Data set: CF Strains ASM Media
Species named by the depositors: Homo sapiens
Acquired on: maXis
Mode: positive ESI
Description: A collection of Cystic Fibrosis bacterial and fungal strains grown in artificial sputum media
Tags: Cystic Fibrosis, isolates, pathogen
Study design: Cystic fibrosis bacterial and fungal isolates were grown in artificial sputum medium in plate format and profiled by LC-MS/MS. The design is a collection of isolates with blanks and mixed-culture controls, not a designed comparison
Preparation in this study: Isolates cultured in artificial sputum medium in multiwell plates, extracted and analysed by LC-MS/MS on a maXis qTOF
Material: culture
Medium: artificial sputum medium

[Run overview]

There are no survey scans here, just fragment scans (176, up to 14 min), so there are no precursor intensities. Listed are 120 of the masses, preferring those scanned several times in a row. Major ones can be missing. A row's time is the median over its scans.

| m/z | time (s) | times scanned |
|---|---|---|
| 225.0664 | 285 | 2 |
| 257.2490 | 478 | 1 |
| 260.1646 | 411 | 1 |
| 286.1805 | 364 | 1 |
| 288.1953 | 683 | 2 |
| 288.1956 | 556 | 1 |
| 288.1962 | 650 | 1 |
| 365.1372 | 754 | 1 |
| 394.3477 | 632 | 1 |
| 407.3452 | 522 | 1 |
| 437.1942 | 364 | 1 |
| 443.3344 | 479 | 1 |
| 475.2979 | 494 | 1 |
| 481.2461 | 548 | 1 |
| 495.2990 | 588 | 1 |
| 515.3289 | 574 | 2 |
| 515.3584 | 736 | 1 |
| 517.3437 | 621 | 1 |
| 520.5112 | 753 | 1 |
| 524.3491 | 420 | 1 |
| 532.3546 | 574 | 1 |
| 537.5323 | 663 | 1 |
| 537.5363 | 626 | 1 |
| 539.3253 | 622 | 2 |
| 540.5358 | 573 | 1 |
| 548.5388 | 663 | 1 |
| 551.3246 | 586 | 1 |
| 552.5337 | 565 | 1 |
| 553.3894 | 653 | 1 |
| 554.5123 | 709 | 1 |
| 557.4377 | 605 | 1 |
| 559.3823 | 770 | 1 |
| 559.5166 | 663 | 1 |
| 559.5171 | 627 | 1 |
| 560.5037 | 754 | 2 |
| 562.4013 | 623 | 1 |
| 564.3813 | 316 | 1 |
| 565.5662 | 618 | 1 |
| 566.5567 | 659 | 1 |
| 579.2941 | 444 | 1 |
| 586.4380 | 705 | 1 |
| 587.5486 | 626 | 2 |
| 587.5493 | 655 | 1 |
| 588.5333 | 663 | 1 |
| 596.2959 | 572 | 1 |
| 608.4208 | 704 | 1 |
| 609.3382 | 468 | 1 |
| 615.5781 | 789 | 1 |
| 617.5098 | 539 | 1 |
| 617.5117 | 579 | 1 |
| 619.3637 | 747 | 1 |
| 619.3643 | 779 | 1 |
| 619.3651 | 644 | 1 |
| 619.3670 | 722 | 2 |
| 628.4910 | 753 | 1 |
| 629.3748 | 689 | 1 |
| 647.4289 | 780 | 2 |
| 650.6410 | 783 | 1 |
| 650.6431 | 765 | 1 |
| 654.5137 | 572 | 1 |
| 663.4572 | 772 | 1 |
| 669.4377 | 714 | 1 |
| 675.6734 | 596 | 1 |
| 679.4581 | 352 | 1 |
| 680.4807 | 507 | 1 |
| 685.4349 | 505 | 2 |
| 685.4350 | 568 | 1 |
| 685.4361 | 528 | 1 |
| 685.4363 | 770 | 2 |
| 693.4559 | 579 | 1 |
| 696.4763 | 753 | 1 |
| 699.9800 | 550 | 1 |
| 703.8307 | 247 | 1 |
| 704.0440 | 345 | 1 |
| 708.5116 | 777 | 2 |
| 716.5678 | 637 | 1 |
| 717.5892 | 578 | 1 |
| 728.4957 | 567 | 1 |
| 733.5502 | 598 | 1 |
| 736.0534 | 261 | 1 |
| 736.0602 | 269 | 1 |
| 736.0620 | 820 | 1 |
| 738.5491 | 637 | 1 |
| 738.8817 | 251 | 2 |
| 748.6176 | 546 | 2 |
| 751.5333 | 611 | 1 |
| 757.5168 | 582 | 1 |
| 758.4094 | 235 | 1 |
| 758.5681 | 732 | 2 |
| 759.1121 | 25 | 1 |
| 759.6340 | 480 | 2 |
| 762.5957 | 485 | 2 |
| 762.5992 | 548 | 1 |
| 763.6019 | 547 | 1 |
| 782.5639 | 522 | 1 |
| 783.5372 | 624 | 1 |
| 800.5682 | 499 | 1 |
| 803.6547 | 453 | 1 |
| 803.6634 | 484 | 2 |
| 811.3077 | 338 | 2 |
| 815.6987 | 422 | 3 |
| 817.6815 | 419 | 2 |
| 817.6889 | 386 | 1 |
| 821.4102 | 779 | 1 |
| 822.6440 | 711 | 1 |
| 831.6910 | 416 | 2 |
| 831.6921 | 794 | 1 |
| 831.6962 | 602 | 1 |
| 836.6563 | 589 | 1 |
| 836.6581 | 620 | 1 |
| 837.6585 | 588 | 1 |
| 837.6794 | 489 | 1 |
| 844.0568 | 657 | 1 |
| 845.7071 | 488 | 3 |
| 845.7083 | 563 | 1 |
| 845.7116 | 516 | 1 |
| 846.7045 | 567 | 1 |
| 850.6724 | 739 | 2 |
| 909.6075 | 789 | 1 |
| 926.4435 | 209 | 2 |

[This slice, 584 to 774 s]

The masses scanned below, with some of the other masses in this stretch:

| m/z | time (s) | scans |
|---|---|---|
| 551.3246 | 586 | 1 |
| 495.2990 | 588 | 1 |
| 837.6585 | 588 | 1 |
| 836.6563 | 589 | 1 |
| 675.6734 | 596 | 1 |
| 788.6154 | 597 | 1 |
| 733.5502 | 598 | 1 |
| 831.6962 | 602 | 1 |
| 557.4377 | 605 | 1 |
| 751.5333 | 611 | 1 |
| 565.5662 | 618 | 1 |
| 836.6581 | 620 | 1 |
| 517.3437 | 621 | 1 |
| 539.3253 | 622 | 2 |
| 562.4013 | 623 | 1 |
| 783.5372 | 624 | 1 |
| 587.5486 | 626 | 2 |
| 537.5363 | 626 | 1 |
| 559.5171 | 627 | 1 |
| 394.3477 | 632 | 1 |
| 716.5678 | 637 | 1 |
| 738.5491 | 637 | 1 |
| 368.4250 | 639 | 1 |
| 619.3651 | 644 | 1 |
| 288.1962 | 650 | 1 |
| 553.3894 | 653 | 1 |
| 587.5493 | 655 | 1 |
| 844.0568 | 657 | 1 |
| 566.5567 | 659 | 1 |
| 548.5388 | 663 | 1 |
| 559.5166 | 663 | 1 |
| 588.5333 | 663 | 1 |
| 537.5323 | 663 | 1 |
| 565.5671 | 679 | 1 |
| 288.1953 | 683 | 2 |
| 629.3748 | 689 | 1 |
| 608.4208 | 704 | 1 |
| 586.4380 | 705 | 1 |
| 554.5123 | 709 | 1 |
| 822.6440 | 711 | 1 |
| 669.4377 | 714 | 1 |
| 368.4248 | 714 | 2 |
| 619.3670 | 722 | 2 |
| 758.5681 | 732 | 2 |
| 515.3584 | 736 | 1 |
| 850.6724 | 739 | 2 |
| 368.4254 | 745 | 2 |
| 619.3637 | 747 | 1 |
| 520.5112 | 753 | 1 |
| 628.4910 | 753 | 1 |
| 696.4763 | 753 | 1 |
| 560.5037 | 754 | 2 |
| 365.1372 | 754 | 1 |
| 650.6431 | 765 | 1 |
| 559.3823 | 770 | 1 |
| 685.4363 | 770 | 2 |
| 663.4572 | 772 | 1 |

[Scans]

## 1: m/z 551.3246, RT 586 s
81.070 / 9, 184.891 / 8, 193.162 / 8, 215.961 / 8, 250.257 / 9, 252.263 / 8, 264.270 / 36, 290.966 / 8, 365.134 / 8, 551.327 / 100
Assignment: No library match. No confident formula. Low-mass fragments fit 81.070 C6H9+.

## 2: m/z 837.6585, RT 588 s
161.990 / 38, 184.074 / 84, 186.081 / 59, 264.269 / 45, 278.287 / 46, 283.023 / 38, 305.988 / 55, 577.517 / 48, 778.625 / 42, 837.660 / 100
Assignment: Best ion formula, uncertain: C49H91NO7P+. The selected precursor is its M+1 isotope peak.

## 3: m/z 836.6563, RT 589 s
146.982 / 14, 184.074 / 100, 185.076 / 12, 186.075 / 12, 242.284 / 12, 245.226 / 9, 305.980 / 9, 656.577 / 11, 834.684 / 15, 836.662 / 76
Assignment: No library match. No confident formula.

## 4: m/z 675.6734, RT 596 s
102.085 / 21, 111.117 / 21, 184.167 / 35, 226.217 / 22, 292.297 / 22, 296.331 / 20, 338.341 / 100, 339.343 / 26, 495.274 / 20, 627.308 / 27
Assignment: Composition C44H87N2O2+; not identified further. A better scan would help confirm this. Much of the strong signal is not assigned to this ion.

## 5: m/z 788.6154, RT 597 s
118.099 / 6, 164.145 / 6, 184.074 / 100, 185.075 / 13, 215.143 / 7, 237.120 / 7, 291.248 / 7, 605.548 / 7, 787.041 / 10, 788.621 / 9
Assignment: Lipid: PC 36:1 (C44H86NO8P, [M+H]+). Sum composition; the individual chains are not resolved.
Assigned peaks: m/z 184.074 C5H15NO4P+; m/z 215.143 C15H19O+; m/z 605.548 C39H73O4+; m/z 788.621 precursor

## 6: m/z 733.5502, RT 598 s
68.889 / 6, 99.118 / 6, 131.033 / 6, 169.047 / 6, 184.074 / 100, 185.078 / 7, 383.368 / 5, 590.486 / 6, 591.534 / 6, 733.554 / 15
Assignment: C39H78N2O8P+; most likely C39H74NO8P as [M+NH4]+. No structure assigned. Confidence 0.82. Class: Glycerophospholipids.
Assigned peaks: m/z 99.118 C7H15+; m/z 131.033 C5H7O4+; m/z 383.368 C28H47+; m/z 733.554 precursor

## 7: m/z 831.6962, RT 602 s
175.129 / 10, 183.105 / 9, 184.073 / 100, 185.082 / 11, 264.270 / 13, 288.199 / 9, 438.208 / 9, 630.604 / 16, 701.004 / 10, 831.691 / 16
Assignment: Tentatively the lipid SM 42:0;O4 (C47H97N2O8P, [M+H-H2O]+). Confidence 0.57.
Assigned peaks: m/z 184.073 C5H15NO4P+; m/z 185.082 C9H13O4+; m/z 264.270 C18H34N+; m/z 831.691 precursor

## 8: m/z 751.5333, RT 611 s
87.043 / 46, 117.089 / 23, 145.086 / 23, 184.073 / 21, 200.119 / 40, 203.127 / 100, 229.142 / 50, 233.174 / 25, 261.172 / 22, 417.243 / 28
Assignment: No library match. No confident formula. Low-mass fragments fit 87.043 C4H7O2+.

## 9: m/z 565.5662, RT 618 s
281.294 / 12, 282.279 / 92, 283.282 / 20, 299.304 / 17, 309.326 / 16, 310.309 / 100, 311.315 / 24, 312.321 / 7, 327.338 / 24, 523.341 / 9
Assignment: Likely N-[2-(hexadecanoylamino)ethyl]octadecanamide, CCCCCCCCCCCCCCCCCC(=O)NCCNC(=O)CCCCCCCCCCCCCCC or a close isomer (C36H72N2O2, [M+H]+). Confidence 0.74. Class: Fatty Acyls.
Assigned peaks: m/z 281.294 C18H37N2+; m/z 282.279 C18H36NO+; m/z 299.304 C18H39N2O+; m/z 309.326 C20H41N2+; m/z 310.309 C20H40NO+; m/z 327.338 C20H43N2O+

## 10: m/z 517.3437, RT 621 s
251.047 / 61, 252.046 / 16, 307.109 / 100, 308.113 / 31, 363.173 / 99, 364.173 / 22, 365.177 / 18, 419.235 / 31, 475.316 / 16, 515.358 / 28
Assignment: Composition C31H50O4P+; not identified further. A better scan would help confirm this.

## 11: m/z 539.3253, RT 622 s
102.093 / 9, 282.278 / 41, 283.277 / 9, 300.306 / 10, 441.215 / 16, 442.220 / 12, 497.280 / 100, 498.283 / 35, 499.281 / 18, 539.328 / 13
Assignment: Best ion formula, uncertain: C31H49NaO4P+. Another ion of the same compound would help confirm this. Confidence 0.73.
Assigned peaks: m/z 441.215 C24H35NaO4P+; m/z 497.280 C28H43NaO4P+; m/z 539.328 precursor

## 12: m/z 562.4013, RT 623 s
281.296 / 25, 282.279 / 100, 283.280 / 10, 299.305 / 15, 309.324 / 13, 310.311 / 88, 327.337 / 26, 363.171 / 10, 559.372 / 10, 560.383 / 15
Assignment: Best ion formula, uncertain: C33H57NO4P+. Confidence 0.52.
Candidates for C33H53O4P [M+NH4]+, with the chance of each: bis(2,4-ditert-butylphenyl) pentyl phosphate, CCCCCOP(=O)(Oc1ccc(C(C)(C)C)cc1C(C)(C)C)Oc1ccc(C(C)(C)C)cc1C(C)(C)C (12%); not listed (88%)
Assigned peaks: m/z 282.279 C18H36NO+; m/z 310.311 C20H40NO+; m/z 363.171 C20H28O4P+

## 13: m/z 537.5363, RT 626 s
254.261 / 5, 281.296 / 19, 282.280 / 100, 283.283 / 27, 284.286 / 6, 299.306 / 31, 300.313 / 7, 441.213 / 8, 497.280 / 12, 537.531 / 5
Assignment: Tentatively N-[2-(hexadecanoylamino)ethyl]hexadecanamide, CCCCCCCCCCCCCCCC(=O)NCCNC(=O)CCCCCCCCCCCCCCC or a related isomer (C34H68N2O2, [M+H]+). A better scan would help confirm this. Confidence 0.56.
Assigned peaks: m/z 281.296 C18H37N2+; m/z 282.280 C18H36NO+; m/z 299.306 C18H39N2O+; m/z 537.531 precursor

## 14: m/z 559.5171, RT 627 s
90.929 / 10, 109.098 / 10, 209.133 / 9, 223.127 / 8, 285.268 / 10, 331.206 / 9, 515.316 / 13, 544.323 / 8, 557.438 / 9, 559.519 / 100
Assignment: Comes out with scan 13, and together they fit one molecule, C34H68N2O2, as [M+H]+ there and [M+Na]+ here. The ion is then C34H68N2NaO2+.

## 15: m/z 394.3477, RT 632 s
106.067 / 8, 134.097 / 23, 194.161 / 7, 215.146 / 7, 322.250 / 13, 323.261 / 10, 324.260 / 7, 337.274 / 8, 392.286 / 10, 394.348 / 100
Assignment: C28H44N+; most likely C28H43N as [M+H]+. No structure assigned.

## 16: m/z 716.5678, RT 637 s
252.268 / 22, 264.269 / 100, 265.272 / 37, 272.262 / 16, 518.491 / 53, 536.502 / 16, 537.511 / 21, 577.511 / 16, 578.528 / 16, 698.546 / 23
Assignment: C40H78NO9+; most likely C40H77NO9 as [M+H]+. No structure assigned. Confidence 0.98. Class: Sphingolipids.
Assigned peaks: m/z 252.268 C17H34N+; m/z 264.269 C18H34N+; m/z 518.491 C34H64NO2+; m/z 536.502 C34H66NO3+

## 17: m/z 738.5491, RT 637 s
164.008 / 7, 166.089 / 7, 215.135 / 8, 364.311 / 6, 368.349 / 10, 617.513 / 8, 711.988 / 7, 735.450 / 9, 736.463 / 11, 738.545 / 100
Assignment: Elutes with scan 16, and together they fit one molecule, C40H77NO9, as [M+H]+ there and [M+Na]+ here. So this ion is probably C40H77NNaO9+.

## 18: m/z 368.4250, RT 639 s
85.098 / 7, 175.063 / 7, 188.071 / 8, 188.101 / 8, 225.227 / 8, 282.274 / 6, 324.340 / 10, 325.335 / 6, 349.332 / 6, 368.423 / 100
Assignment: Best ion formula, uncertain: C25H54N+. A better scan would help confirm this.

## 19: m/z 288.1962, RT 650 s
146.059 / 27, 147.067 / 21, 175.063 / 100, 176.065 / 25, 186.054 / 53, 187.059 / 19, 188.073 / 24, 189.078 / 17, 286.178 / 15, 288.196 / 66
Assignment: Composition C18H26NO2+; not identified further. A better scan would help confirm this. Confidence 0.95.
Assigned peaks: m/z 146.059 C9H8NO+; m/z 288.196 precursor

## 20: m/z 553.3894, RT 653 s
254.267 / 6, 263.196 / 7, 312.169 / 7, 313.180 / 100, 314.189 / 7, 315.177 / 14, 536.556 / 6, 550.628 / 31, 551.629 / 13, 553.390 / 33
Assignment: Tentatively vitamin e succinate, Cc1c(C)c2c(c(C)c1OC(=O)CCC(=O)O)CCC(C)(CCCC(C)CCCC(C)CCCC(C)C)O2 or a related isomer (C33H54O5, [M+Na]+). A better scan would help confirm this. Confidence 0.52.

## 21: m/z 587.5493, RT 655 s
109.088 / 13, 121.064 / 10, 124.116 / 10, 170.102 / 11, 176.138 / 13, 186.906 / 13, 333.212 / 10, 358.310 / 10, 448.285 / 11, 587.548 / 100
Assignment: Best ion formula, uncertain: C36H72N2NaO2+. Another ion of the same compound would help confirm this.

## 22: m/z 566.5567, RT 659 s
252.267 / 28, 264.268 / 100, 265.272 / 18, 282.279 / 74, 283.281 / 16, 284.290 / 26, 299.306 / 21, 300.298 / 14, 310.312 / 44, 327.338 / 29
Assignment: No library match. No confident formula.

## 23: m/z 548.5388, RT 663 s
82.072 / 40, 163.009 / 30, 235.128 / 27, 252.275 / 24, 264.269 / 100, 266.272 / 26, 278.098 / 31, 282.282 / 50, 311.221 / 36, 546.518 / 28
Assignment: Lipid: Cer 18:1;O2/18:0 (C36H71NO3, [M+H-H2O]+). Double-bond positions are not determined.
Assigned peaks: m/z 264.269 C18H34N+; m/z 282.282 C18H36NO+

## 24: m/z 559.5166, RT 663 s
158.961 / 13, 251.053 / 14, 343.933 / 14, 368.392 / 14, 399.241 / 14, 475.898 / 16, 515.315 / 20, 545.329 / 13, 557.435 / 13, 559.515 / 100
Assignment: Best ion formula, uncertain: C34H68N2NaO2+. Another ion of the same compound would help confirm this. Much of the strong signal is not assigned to this ion.

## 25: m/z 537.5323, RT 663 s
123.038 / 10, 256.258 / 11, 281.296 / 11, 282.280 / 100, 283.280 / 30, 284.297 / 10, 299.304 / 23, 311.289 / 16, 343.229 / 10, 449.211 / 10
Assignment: Best ion formula, uncertain: C34H69N2O2+. A better scan would help confirm this. Confidence 0.78.
Candidates for C34H68N2O2 [M+H]+, with the chance of each: N-[2-(hexadecanoylamino)ethyl]hexadecanamide, CCCCCCCCCCCCCCCC(=O)NCCNC(=O)CCCCCCCCCCCCCCC (15%); not listed (85%)
Assigned peaks: m/z 281.296 C18H37N2+; m/z 282.280 C18H36NO+; m/z 284.297 C18H38NO+; m/z 299.304 C18H39N2O+

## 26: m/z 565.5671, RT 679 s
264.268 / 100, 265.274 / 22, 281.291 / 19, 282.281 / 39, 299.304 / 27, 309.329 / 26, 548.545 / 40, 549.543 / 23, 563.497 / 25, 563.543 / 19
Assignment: Best ion formula, uncertain: C36H73N2O2+. A better scan would help confirm this.

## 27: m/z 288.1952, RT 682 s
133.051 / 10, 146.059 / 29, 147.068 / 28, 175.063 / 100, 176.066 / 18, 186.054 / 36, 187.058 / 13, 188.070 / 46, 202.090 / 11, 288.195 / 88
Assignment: Composition C18H26NO2+; not identified further. Confidence 1.00. Class: Quinolines and derivatives.
Assigned peaks: m/z 146.059 C9H8NO+; m/z 188.070 C11H10NO2+; m/z 288.195 precursor

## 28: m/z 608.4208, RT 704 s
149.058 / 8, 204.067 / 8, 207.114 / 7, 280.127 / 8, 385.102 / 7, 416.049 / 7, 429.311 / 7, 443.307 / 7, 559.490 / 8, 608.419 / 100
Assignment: Best ion formula, uncertain: C38H55N3NaO2+. Another ion of the same compound would help confirm this.

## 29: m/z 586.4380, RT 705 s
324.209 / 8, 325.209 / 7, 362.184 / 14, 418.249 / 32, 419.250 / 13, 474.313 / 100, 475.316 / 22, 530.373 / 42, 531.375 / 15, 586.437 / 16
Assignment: Best ion formula, uncertain: C38H56N3O2+. A better scan would help confirm this. Confidence 0.88.
Assigned peaks: m/z 324.209 C20H26N3O+; m/z 362.184 C22H24N3O2+; m/z 418.249 C26H32N3O2+; m/z 474.313 C30H40N3O2+; m/z 530.373 C34H48N3O2+; m/z 586.437 precursor

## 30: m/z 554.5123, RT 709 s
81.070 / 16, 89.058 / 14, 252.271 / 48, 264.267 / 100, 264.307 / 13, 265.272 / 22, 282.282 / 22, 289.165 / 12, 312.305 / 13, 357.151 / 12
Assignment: Probably Cer 34:1;O3, C34H67NO4, as [M+H]+.

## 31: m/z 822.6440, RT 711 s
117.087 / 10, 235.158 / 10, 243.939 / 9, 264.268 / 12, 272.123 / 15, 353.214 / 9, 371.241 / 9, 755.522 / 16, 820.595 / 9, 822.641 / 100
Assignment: Best ion formula, uncertain: C46H89NNaO9+. Another ion of the same compound would help confirm this. Confidence 0.58.

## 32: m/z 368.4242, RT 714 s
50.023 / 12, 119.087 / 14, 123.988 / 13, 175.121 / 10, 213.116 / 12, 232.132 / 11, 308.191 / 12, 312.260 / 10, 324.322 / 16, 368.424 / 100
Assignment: Best ion formula, uncertain: C25H54N+. A better scan would help confirm this.

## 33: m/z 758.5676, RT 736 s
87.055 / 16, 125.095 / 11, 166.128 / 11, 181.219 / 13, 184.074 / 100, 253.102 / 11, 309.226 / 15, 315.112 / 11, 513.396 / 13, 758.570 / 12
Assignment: PC 34:2, C42H80NO8P, [M+H]+; phosphatidylcholine by its class-specific fragments.
Assigned peaks: m/z 125.095 C8H13O+; m/z 184.074 C5H15NO4P+; m/z 253.102 C20H13+; m/z 758.570 precursor

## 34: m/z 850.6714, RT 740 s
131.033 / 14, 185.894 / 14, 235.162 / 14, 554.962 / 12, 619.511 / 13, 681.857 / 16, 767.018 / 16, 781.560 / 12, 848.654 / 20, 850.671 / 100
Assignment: Composition C48H93NNaO9+; not identified further. Another ion of the same compound would help confirm this. Much of the strong signal is not assigned to this ion.

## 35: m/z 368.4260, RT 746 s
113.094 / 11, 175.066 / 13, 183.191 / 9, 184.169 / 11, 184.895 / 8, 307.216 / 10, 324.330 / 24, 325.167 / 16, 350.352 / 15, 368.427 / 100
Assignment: Best ion formula, uncertain: C25H54N+. A better scan would help confirm this.

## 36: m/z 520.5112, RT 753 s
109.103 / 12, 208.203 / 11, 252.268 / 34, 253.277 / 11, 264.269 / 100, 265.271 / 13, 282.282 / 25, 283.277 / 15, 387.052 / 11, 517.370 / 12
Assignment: Fragments are those of a ceramide. Mass fits Cer 18:1;O2/16:0, C34H67NO3, as [M+H-H2O]+. Double-bond positions are not determined.
Assigned peaks: m/z 109.103 C8H13+; m/z 252.268 C17H34N+; m/z 264.269 C18H34N+

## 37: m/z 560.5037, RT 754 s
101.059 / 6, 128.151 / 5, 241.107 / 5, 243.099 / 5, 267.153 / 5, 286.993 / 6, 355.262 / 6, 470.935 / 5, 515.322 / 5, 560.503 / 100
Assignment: Composition C34H67NNaO3+; not identified further. Another ion of the same compound would help confirm this.

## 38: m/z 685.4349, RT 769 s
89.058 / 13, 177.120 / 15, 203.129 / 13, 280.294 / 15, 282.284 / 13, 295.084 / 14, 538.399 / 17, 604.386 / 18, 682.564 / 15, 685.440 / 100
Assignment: Composition C42H63NaO4P+; not identified further. Another ion of the same compound would help confirm this.

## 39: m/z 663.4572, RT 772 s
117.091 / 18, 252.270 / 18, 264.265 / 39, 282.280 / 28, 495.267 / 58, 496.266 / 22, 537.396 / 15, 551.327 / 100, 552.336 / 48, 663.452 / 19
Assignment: Tentatively Tris(2,4-di-tert-butylphenyl)phosphate, CC(C)(C)c1ccc(OP(=O)(Oc2ccc(C(C)(C)C)cc2C(C)(C)C)Oc2ccc(C(C)(C)C)cc2C(C)(C)C)c(C(C)(C)C)c1 or a related isomer (C42H63O4P, [M+H]+).

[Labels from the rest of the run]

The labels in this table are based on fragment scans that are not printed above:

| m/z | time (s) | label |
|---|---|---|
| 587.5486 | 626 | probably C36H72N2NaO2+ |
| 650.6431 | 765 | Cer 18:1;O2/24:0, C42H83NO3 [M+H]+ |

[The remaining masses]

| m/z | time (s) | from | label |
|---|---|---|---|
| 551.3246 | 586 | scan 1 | no label |
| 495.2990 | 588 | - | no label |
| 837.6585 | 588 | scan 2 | perhaps an isotope peak of C49H91NO7P+ |
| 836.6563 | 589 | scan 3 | no label |
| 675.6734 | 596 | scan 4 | probably C44H87N2O2+ (the spectrum may be mixed) |
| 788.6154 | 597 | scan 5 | PC 36:1, C44H86NO8P [M+H]+ |
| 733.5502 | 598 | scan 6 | probably C39H74NO8P [M+NH4]+ |
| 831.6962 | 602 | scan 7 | tentatively SM 42:0;O4, C47H97N2O8P [M+H-H2O]+ |
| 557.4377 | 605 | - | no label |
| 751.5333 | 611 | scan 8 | no label |
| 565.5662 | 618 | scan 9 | likely N-[2-(hexadecanoylamino)ethyl]octadecanamide or an isomer, C36H72N2O2 [M+H]+, usually a lab contaminant |
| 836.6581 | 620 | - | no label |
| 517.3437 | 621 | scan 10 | probably C31H50O4P+ |
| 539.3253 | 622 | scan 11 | tentatively C31H49NaO4P+ |
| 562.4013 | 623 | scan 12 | tentatively C33H57NO4P+ |
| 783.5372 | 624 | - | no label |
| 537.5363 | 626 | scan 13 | tentatively N-[2-(hexadecanoylamino)ethyl]hexadecanamide or an isomer, C34H68N2O2 [M+H]+, usually a lab contaminant |
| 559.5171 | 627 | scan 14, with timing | probably [M+Na]+ of the molecule that gives 537.5363 (tentatively N-[2-(hexadecanoylamino)ethyl]hexadecanamide or an isomer), usually a lab contaminant |
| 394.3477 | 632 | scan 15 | probably C28H43N [M+H]+ |
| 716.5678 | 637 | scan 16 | probably C40H77NO9 [M+H]+ |
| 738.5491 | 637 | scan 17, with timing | probably [M+Na]+ of the molecule that gives 716.5678 (C40H77NO9) |
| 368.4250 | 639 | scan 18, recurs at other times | tentatively C25H54N+ (perhaps background, or a peak's tail) |
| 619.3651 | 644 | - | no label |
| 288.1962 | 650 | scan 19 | probably C18H26NO2+ |
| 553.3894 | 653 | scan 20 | tentatively vitamin e succinate or an isomer, C33H54O5 [M+Na]+ |
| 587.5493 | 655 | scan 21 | tentatively C36H72N2NaO2+ |
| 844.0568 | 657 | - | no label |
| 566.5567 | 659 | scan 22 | no label |
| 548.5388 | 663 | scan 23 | Cer 18:1;O2/18:0, C36H71NO3 [M+H-H2O]+ |
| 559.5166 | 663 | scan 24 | tentatively C34H68N2NaO2+ (the spectrum may be mixed) |
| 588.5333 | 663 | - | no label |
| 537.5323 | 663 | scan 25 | tentatively C34H69N2O2+ |
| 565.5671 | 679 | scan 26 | tentatively C36H73N2O2+ |
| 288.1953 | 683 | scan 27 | C18H26NO2+ |
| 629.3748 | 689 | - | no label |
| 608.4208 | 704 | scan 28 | tentatively C38H55N3NaO2+ |
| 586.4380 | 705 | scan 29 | tentatively C38H56N3O2+ |
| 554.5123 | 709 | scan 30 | likely Cer 34:1;O3, C34H67NO4 [M+H]+ |
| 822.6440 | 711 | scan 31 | tentatively C46H89NNaO9+ |
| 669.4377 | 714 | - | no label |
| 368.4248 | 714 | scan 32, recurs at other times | tentatively C25H54N+ (perhaps background, or a peak's tail) |
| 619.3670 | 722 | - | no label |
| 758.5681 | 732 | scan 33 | PC 34:2, C42H80NO8P [M+H]+ |
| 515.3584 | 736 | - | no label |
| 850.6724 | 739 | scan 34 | probably C48H93NNaO9+ (the spectrum may be mixed) |
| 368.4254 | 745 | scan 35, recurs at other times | tentatively C25H54N+ (perhaps background, or a peak's tail) |
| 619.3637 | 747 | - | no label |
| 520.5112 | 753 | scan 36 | Cer 18:1;O2/16:0, C34H67NO3 [M+H-H2O]+ |
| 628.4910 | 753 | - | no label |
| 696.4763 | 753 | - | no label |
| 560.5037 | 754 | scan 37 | probably C34H67NNaO3+ |
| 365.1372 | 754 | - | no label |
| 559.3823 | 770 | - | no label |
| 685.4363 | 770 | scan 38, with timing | probably [M+Na]+ of the molecule that gives 663.4572 (tentatively Tris(2,4-di-tert-butylphenyl)phosphate or an isomer), usually a lab contaminant |
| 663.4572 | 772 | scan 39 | tentatively Tris(2,4-di-tert-butylphenyl)phosphate or an isomer, C42H63O4P [M+H]+, usually a lab contaminant |

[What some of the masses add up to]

- At 626 s, 2 masses probably come from one molecule, tentatively N-[2-(hexadecanoylamino)ethyl]hexadecanamide or an isomer (C34H68N2O2), usually a lab contaminant: 537.5363 [M+H]+ and 559.5171 [M+Na]+.
- At 637 s, 2 masses probably come from one molecule, C40H77NO9: 716.5678 [M+H]+ and 738.5491 [M+Na]+.
- At 772 s, 2 masses probably come from one molecule, tentatively Tris(2,4-di-tert-butylphenyl)phosphate or an isomer (C42H63O4P), usually a lab contaminant: 663.4572 [M+H]+ and 685.4363 [M+Na]+.